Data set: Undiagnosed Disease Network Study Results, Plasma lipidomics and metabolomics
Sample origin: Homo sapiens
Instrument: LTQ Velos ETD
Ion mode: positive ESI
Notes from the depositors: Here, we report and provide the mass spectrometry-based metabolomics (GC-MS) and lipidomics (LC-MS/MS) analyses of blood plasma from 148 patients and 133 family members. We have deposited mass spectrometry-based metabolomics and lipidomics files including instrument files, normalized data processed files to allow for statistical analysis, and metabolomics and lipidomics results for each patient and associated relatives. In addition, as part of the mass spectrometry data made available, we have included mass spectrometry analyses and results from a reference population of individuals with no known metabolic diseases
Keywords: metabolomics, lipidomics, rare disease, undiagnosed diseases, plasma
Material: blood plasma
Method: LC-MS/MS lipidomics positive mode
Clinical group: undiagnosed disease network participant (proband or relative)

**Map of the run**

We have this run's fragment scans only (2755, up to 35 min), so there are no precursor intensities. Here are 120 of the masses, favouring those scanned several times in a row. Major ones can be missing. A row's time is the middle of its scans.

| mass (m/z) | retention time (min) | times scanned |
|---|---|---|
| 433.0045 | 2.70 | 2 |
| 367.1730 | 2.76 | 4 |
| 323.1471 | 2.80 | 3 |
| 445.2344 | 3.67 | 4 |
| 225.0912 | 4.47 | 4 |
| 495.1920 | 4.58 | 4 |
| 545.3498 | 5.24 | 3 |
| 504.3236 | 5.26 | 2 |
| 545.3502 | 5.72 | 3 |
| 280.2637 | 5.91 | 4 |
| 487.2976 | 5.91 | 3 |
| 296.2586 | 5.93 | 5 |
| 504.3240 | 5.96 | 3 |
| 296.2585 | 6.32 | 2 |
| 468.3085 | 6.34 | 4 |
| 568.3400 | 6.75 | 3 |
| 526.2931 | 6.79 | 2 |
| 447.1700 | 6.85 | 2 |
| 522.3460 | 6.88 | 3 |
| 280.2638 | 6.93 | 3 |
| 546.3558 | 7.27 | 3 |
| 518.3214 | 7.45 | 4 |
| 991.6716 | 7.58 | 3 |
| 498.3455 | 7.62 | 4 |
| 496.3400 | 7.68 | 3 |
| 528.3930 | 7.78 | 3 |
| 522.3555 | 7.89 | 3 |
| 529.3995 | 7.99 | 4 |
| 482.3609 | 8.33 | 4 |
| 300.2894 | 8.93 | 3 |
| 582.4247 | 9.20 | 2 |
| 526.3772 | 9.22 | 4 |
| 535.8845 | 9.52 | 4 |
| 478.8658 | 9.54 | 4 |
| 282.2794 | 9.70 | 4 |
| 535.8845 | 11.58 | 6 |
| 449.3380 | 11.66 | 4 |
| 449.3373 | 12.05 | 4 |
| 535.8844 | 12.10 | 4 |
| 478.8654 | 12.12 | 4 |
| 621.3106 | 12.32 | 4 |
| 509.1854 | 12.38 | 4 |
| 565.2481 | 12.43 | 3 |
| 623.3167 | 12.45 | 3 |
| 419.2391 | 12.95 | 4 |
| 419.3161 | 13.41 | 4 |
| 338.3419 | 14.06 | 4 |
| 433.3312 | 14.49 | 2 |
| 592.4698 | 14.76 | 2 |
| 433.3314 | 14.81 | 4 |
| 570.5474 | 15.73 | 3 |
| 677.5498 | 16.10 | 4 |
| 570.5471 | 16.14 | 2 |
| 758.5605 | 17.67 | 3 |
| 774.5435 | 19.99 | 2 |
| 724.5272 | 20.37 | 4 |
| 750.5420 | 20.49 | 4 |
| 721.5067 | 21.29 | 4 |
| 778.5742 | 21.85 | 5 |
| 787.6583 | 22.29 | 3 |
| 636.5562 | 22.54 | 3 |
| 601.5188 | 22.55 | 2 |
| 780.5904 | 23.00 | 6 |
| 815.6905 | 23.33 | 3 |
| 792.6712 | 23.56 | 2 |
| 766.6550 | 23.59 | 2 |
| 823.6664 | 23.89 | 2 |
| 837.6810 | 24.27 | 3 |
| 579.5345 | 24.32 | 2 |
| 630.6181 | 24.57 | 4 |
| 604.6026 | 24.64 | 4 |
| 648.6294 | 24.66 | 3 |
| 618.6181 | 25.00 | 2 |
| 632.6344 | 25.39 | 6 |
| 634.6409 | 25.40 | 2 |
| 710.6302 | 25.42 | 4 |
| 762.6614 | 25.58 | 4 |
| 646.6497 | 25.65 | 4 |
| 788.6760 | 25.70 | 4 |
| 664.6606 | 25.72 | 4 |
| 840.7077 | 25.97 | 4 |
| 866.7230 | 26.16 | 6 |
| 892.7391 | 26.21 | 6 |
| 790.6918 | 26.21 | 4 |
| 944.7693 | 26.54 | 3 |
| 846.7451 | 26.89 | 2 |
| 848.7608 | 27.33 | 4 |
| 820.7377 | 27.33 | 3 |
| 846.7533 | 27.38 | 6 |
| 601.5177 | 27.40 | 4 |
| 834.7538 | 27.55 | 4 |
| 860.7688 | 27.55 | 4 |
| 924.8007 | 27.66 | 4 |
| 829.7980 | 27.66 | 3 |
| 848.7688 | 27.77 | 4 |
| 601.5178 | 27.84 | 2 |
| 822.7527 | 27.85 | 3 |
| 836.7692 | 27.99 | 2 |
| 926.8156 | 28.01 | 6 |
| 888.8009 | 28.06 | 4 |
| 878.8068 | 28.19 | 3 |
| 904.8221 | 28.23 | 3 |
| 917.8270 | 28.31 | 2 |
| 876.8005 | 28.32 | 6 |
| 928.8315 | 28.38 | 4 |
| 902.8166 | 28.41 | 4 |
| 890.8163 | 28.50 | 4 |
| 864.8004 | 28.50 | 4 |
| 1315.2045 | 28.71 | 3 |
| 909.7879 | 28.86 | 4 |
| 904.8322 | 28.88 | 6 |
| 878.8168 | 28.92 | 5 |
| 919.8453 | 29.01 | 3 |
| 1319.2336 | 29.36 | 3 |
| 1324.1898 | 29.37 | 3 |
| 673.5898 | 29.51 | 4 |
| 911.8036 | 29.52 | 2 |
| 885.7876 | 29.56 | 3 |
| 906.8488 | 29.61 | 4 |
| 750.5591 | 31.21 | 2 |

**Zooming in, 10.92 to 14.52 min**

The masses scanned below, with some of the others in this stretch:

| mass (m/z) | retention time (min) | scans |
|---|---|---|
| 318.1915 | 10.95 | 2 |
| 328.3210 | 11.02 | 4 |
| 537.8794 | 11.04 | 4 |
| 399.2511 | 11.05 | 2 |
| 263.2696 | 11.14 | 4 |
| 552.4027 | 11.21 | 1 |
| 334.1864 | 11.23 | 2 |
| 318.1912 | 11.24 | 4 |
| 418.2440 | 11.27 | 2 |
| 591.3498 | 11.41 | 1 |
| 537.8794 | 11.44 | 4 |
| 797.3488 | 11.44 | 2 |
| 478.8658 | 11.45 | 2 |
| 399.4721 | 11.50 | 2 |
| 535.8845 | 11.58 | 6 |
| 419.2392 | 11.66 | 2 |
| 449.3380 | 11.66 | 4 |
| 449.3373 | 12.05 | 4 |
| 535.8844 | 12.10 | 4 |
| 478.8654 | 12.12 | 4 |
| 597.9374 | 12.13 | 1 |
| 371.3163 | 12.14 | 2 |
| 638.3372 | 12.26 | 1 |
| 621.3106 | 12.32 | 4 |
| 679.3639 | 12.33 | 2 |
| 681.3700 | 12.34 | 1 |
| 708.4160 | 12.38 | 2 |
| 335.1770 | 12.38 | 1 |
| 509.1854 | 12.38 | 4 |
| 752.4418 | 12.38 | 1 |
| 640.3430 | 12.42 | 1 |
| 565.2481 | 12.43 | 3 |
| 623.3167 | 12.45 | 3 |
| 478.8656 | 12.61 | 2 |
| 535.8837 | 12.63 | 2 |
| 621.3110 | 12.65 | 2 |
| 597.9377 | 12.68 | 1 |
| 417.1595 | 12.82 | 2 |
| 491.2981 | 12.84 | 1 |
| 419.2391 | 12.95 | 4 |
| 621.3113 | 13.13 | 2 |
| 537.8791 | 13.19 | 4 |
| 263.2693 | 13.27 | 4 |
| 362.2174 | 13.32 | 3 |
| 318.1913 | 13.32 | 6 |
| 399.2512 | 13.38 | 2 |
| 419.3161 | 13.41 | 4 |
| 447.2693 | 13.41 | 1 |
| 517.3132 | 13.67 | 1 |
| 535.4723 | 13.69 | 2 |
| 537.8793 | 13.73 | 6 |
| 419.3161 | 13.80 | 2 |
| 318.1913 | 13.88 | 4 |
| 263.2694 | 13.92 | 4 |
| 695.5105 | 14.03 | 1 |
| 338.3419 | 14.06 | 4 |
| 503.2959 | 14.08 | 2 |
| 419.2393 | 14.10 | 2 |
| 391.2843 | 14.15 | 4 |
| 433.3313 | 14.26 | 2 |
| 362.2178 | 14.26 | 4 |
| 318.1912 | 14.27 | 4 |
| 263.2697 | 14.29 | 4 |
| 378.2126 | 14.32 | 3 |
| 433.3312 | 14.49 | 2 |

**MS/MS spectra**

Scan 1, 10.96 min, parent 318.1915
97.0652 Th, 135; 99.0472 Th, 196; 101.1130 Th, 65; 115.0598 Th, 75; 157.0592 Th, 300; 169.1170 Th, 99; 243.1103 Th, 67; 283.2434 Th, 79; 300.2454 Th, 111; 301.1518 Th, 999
The ion is C15H28NO6+. A better scan would help confirm this.

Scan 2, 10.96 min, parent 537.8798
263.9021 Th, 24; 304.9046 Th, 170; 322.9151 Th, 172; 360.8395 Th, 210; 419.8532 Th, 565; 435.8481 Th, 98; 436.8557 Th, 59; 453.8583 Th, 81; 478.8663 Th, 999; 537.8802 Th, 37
Likely inorganic or metal-containing ion. Estimated probability 0.80.

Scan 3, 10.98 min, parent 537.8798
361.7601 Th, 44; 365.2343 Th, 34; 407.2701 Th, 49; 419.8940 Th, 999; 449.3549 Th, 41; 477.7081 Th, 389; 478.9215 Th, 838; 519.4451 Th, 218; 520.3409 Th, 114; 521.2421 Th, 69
Likely inorganic or metal-containing ion. A better scan would help confirm this. Estimated probability 0.78.

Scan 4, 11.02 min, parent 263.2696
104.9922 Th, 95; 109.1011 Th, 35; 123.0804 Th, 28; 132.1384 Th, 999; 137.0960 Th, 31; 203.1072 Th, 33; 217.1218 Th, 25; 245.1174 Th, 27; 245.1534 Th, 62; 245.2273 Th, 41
Best ion formula, uncertain: C14H35N2O2+. Estimated probability 0.74.

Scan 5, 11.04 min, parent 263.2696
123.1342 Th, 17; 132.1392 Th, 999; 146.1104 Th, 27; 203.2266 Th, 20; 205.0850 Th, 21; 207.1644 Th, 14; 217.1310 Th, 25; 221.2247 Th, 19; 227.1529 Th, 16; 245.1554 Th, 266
Best ion formula, uncertain: C14H35N2O2+. A better scan would help confirm this. Estimated probability 0.73.

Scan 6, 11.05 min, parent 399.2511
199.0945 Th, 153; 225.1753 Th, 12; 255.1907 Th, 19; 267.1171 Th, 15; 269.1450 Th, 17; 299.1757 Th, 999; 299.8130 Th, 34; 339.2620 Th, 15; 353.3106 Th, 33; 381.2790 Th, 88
Best ion formula, uncertain: C18H40O7P+. A better scan would help confirm this.

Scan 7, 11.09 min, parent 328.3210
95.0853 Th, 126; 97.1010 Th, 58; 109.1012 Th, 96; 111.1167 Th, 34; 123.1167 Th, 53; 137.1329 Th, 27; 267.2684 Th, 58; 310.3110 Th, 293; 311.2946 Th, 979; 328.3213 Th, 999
Fragments: 311.2946 C20H39O2+, 310.3110 C20H40NO+. [M+H]+ of C20H41NO2; probably NAE 18:0, CCCCCCCCCCCCCCCCCC(=O)NCCO or a near isomer. Estimated probability 0.70.

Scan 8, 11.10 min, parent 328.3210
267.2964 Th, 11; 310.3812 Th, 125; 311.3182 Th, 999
The ion is C20H42NO2+. Estimated probability 0.99.
Chance of each structure for C20H41NO2 [M+H]+:
N,N-Dimethylsphingosine, CCCCCCCCCCCCCC=CC(O)C(CO)N(C)C (0.23)
6-(tetradecylamino)hexanoic acid, CCCCCCCCCCCCCCNCCCCCC(=O)O (0.04)
other (0.73)

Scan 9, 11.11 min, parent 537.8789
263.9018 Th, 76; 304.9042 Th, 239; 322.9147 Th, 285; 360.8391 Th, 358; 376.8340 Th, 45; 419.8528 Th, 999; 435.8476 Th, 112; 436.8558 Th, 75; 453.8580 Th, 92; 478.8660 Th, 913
Likely inorganic or metal-containing ion. Estimated probability 0.80.

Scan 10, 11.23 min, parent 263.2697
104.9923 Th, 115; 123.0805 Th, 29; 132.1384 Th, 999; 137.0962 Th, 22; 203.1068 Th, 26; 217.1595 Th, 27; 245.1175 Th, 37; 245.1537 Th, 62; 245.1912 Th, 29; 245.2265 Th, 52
Best ion formula, uncertain: C14H35N2O2+. Estimated probability 0.74.

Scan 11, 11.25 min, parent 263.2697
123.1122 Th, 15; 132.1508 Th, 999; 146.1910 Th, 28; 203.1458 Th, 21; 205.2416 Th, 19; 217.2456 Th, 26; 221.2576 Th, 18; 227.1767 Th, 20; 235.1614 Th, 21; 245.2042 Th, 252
Best ion formula, uncertain: C14H35N2O2+. A better scan would help confirm this. Much of the strong signal is not assigned to this ion.

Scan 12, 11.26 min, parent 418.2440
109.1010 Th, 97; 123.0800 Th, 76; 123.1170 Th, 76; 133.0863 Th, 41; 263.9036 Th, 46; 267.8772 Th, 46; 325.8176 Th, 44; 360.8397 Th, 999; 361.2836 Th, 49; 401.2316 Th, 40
Low-mass fragments fit 123.1170 C9H15+, 109.1010 C8H13+.

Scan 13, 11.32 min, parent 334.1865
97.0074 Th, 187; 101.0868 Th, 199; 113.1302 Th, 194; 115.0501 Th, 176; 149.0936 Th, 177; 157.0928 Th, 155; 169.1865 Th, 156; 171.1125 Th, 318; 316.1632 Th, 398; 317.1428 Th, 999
Low-mass fragments fit 171.1125 C8H15N2O2+, 115.0501 C4H7N2O2+.

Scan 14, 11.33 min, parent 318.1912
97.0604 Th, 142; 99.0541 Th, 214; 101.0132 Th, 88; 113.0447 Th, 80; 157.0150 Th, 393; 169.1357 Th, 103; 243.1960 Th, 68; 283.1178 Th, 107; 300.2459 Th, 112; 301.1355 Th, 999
The ion is C15H28NO6+. A better scan would help confirm this. Much of the strong signal is not assigned to this ion.

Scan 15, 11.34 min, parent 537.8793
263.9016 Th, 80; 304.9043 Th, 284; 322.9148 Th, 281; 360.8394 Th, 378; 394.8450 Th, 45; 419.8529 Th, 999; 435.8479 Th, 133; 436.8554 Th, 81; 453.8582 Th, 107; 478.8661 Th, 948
Likely inorganic or metal-containing ion. Estimated probability 0.80.

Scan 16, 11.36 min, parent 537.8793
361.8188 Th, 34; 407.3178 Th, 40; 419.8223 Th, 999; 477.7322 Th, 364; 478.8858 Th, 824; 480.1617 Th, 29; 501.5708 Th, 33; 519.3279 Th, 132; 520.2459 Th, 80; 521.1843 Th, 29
Likely inorganic or metal-containing ion. A better scan would help confirm this. Estimated probability 0.78.

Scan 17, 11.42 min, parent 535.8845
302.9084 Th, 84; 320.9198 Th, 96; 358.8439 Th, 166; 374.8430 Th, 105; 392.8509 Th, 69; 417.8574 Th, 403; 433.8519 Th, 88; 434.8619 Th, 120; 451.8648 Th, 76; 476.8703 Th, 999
Likely inorganic or metal-containing ion. Estimated probability 0.80.

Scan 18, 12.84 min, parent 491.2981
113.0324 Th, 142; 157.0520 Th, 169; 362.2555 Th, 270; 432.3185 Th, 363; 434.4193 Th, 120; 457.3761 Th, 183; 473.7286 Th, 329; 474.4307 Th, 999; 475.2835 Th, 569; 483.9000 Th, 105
Mass differences fit C5H7NO3 to 362.2555.

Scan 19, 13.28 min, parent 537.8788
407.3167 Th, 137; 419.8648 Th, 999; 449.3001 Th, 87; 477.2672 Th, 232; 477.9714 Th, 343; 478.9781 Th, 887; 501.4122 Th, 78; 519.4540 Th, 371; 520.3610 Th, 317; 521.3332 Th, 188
Likely inorganic or metal-containing ion. A better scan would help confirm this. Estimated probability 0.78.

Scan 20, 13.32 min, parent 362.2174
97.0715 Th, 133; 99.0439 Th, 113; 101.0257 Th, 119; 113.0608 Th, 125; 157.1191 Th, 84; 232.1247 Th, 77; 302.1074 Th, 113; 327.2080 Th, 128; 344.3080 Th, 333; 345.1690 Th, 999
Low-mass fragments fit 99.0439 C5H7O2+.

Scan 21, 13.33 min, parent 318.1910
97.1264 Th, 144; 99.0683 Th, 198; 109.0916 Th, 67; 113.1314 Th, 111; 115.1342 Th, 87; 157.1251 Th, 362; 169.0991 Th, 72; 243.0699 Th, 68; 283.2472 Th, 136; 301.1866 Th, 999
The ion is C15H28NO6+. A better scan would help confirm this.

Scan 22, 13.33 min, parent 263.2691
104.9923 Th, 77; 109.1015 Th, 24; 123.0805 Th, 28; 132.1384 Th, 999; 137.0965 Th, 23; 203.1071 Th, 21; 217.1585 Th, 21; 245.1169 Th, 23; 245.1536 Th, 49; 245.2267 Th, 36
Best ion formula, uncertain: C14H35N2O2+. Estimated probability 0.74.

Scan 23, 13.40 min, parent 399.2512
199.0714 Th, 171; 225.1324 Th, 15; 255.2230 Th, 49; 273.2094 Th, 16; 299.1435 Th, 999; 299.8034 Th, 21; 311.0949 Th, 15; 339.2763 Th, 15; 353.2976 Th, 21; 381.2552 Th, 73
The ion is C18H40O7P+. A better scan would help confirm this. Much of the strong signal is not assigned to this ion.

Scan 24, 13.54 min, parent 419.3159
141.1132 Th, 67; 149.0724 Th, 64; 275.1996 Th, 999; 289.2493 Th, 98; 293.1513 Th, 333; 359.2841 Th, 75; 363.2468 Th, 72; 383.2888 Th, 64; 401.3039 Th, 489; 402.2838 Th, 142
The ion is C26H43O4+.

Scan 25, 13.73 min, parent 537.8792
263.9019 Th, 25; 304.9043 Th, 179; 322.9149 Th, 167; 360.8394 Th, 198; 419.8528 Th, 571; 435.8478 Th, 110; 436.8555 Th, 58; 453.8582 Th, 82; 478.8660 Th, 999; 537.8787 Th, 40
Likely inorganic or metal-containing ion. Estimated probability 0.80.

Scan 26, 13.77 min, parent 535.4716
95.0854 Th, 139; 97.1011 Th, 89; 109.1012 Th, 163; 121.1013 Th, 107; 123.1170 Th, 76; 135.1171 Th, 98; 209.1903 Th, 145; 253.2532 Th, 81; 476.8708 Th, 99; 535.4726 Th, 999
Peaks explained: 209.1903 C14H25O+, 109.1012 C8H13+, 95.0854 C7H11+. Best ion formula, uncertain: C34H63O4+.

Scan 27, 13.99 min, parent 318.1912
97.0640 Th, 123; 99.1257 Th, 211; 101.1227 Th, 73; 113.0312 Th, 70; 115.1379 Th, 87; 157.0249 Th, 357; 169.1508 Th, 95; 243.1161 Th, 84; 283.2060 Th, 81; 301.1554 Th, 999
The ion is C15H28NO6+. A better scan would help confirm this. Much of the strong signal is not assigned to this ion.

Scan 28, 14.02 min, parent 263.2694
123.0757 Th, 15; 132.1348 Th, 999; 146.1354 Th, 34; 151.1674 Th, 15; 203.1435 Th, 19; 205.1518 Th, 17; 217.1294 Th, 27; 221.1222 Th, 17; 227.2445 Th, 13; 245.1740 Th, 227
Best ion formula, uncertain: C14H35N2O2+. A better scan would help confirm this. Much of the strong signal is not assigned to this ion.

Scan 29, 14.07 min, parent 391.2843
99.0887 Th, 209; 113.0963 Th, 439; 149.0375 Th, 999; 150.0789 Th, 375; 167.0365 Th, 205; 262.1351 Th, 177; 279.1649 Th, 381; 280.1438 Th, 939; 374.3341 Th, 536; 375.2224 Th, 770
Best ion formula, uncertain: C24H39O4+. Much of the strong signal is not assigned to this ion.

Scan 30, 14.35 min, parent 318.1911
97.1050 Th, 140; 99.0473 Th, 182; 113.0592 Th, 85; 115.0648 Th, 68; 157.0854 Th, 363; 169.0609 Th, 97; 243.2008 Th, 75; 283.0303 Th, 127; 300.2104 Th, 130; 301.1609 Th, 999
Best ion formula, uncertain: C15H28NO6+.

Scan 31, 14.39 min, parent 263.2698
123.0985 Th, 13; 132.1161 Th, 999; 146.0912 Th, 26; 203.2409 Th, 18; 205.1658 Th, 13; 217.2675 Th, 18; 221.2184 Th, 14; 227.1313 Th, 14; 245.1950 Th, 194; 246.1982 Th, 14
Best ion formula, uncertain: C14H35N2O2+. A better scan would help confirm this. Much of the strong signal is not assigned to this ion.

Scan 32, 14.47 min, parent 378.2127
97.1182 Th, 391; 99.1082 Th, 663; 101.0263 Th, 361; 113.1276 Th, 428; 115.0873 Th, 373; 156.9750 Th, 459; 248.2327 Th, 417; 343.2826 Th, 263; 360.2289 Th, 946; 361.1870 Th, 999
Mass differences fit NH3 to 361.1870.

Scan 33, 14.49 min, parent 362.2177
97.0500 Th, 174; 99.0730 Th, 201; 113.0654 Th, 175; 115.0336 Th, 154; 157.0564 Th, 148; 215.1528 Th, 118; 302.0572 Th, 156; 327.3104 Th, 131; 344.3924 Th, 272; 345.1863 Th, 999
The ion is C17H32NO7+. A better scan would help confirm this.

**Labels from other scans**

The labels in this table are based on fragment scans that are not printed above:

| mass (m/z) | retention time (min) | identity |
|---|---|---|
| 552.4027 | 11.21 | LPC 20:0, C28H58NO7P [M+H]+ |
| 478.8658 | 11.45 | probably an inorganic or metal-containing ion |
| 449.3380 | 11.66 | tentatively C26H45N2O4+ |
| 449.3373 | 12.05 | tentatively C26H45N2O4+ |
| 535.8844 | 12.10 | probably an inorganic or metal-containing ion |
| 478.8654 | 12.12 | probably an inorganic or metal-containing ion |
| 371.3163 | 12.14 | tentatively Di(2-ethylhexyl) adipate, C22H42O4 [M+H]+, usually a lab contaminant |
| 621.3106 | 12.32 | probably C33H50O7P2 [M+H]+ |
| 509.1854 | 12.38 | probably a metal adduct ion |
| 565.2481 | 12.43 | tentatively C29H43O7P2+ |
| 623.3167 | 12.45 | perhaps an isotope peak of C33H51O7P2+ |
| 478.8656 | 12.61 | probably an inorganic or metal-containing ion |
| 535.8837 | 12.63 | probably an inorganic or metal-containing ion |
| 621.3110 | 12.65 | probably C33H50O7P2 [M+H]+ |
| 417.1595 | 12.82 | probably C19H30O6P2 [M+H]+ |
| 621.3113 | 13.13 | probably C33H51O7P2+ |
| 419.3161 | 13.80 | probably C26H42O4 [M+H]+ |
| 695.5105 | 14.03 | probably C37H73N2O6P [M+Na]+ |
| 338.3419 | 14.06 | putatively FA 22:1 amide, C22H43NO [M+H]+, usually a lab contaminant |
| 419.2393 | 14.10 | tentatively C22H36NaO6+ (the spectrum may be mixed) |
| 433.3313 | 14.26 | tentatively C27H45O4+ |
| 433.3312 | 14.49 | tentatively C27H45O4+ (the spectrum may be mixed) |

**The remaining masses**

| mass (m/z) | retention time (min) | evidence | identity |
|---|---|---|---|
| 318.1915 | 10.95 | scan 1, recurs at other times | probably C15H28NO6+ (perhaps background, or a peak's tail) |
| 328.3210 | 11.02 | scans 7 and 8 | likely NAE 18:0 or an isomer, C20H41NO2 [M+H]+ |
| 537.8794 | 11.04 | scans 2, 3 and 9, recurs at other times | probably an inorganic or metal-containing ion (perhaps background, or a peak's tail) |
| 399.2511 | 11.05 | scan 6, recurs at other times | tentatively C18H40O7P+ (perhaps background, or a peak's tail) |
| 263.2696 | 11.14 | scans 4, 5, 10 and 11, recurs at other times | tentatively C14H35N2O2+ (perhaps background, or a peak's tail) |
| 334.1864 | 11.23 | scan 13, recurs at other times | no label (perhaps background, or a peak's tail) |
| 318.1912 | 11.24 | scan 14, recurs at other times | probably C15H28NO6+ (the spectrum may be mixed) (perhaps background, or a peak's tail) |
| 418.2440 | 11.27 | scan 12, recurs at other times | no label (perhaps background, or a peak's tail) |
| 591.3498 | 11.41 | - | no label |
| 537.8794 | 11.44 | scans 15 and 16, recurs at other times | probably an inorganic or metal-containing ion (perhaps background, or a peak's tail) |
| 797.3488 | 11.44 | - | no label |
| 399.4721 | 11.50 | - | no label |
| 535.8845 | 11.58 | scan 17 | probably an inorganic or metal-containing ion |
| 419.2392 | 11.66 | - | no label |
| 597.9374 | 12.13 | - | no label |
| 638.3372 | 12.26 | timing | probably [M+NH4]+ of the molecule that gives 621.3106 (C33H50O7P2) |
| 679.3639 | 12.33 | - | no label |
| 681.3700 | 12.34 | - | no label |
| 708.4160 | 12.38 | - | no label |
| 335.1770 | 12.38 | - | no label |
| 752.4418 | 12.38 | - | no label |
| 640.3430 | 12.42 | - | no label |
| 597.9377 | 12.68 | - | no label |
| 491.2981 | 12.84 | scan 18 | no label |
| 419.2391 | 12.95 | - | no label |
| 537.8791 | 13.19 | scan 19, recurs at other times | probably an inorganic or metal-containing ion (perhaps background, or a peak's tail) |
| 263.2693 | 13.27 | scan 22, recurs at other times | tentatively C14H35N2O2+ (perhaps background, or a peak's tail) |
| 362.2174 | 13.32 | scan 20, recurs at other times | no label (perhaps background, or a peak's tail) |
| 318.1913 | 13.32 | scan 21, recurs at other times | probably C15H28NO6+ (perhaps background, or a peak's tail) |
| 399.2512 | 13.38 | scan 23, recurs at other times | probably C18H40O7P+ (the spectrum may be mixed) (perhaps background, or a peak's tail) |
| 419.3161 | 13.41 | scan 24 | probably C26H43O4+ |
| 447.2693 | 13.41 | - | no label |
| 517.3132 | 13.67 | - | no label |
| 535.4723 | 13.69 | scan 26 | tentatively C34H63O4+ |
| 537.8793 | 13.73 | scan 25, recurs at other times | probably an inorganic or metal-containing ion (perhaps background, or a peak's tail) |
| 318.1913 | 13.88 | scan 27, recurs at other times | probably C15H28NO6+ (the spectrum may be mixed) (perhaps background, or a peak's tail) |
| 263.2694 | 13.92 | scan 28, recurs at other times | tentatively C14H35N2O2+ (the spectrum may be mixed) (perhaps background, or a peak's tail) |
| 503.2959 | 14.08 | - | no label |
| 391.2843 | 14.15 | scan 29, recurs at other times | tentatively C24H39O4+ (the spectrum may be mixed) (perhaps background, or a peak's tail) |
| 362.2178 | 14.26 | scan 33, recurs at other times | probably C17H32NO7+ (perhaps background, or a peak's tail) |
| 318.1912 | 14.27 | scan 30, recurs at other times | tentatively C15H28NO6+ (perhaps background, or a peak's tail) |
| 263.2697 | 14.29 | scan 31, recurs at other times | tentatively C14H35N2O2+ (the spectrum may be mixed) (perhaps background, or a peak's tail) |
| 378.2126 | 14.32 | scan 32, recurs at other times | no label (perhaps background, or a peak's tail) |

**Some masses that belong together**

- At 12.32 min, 2 masses probably come from one molecule, C33H50O7P2: 621.3106 [M+H]+ and 638.3372 [M+NH4]+.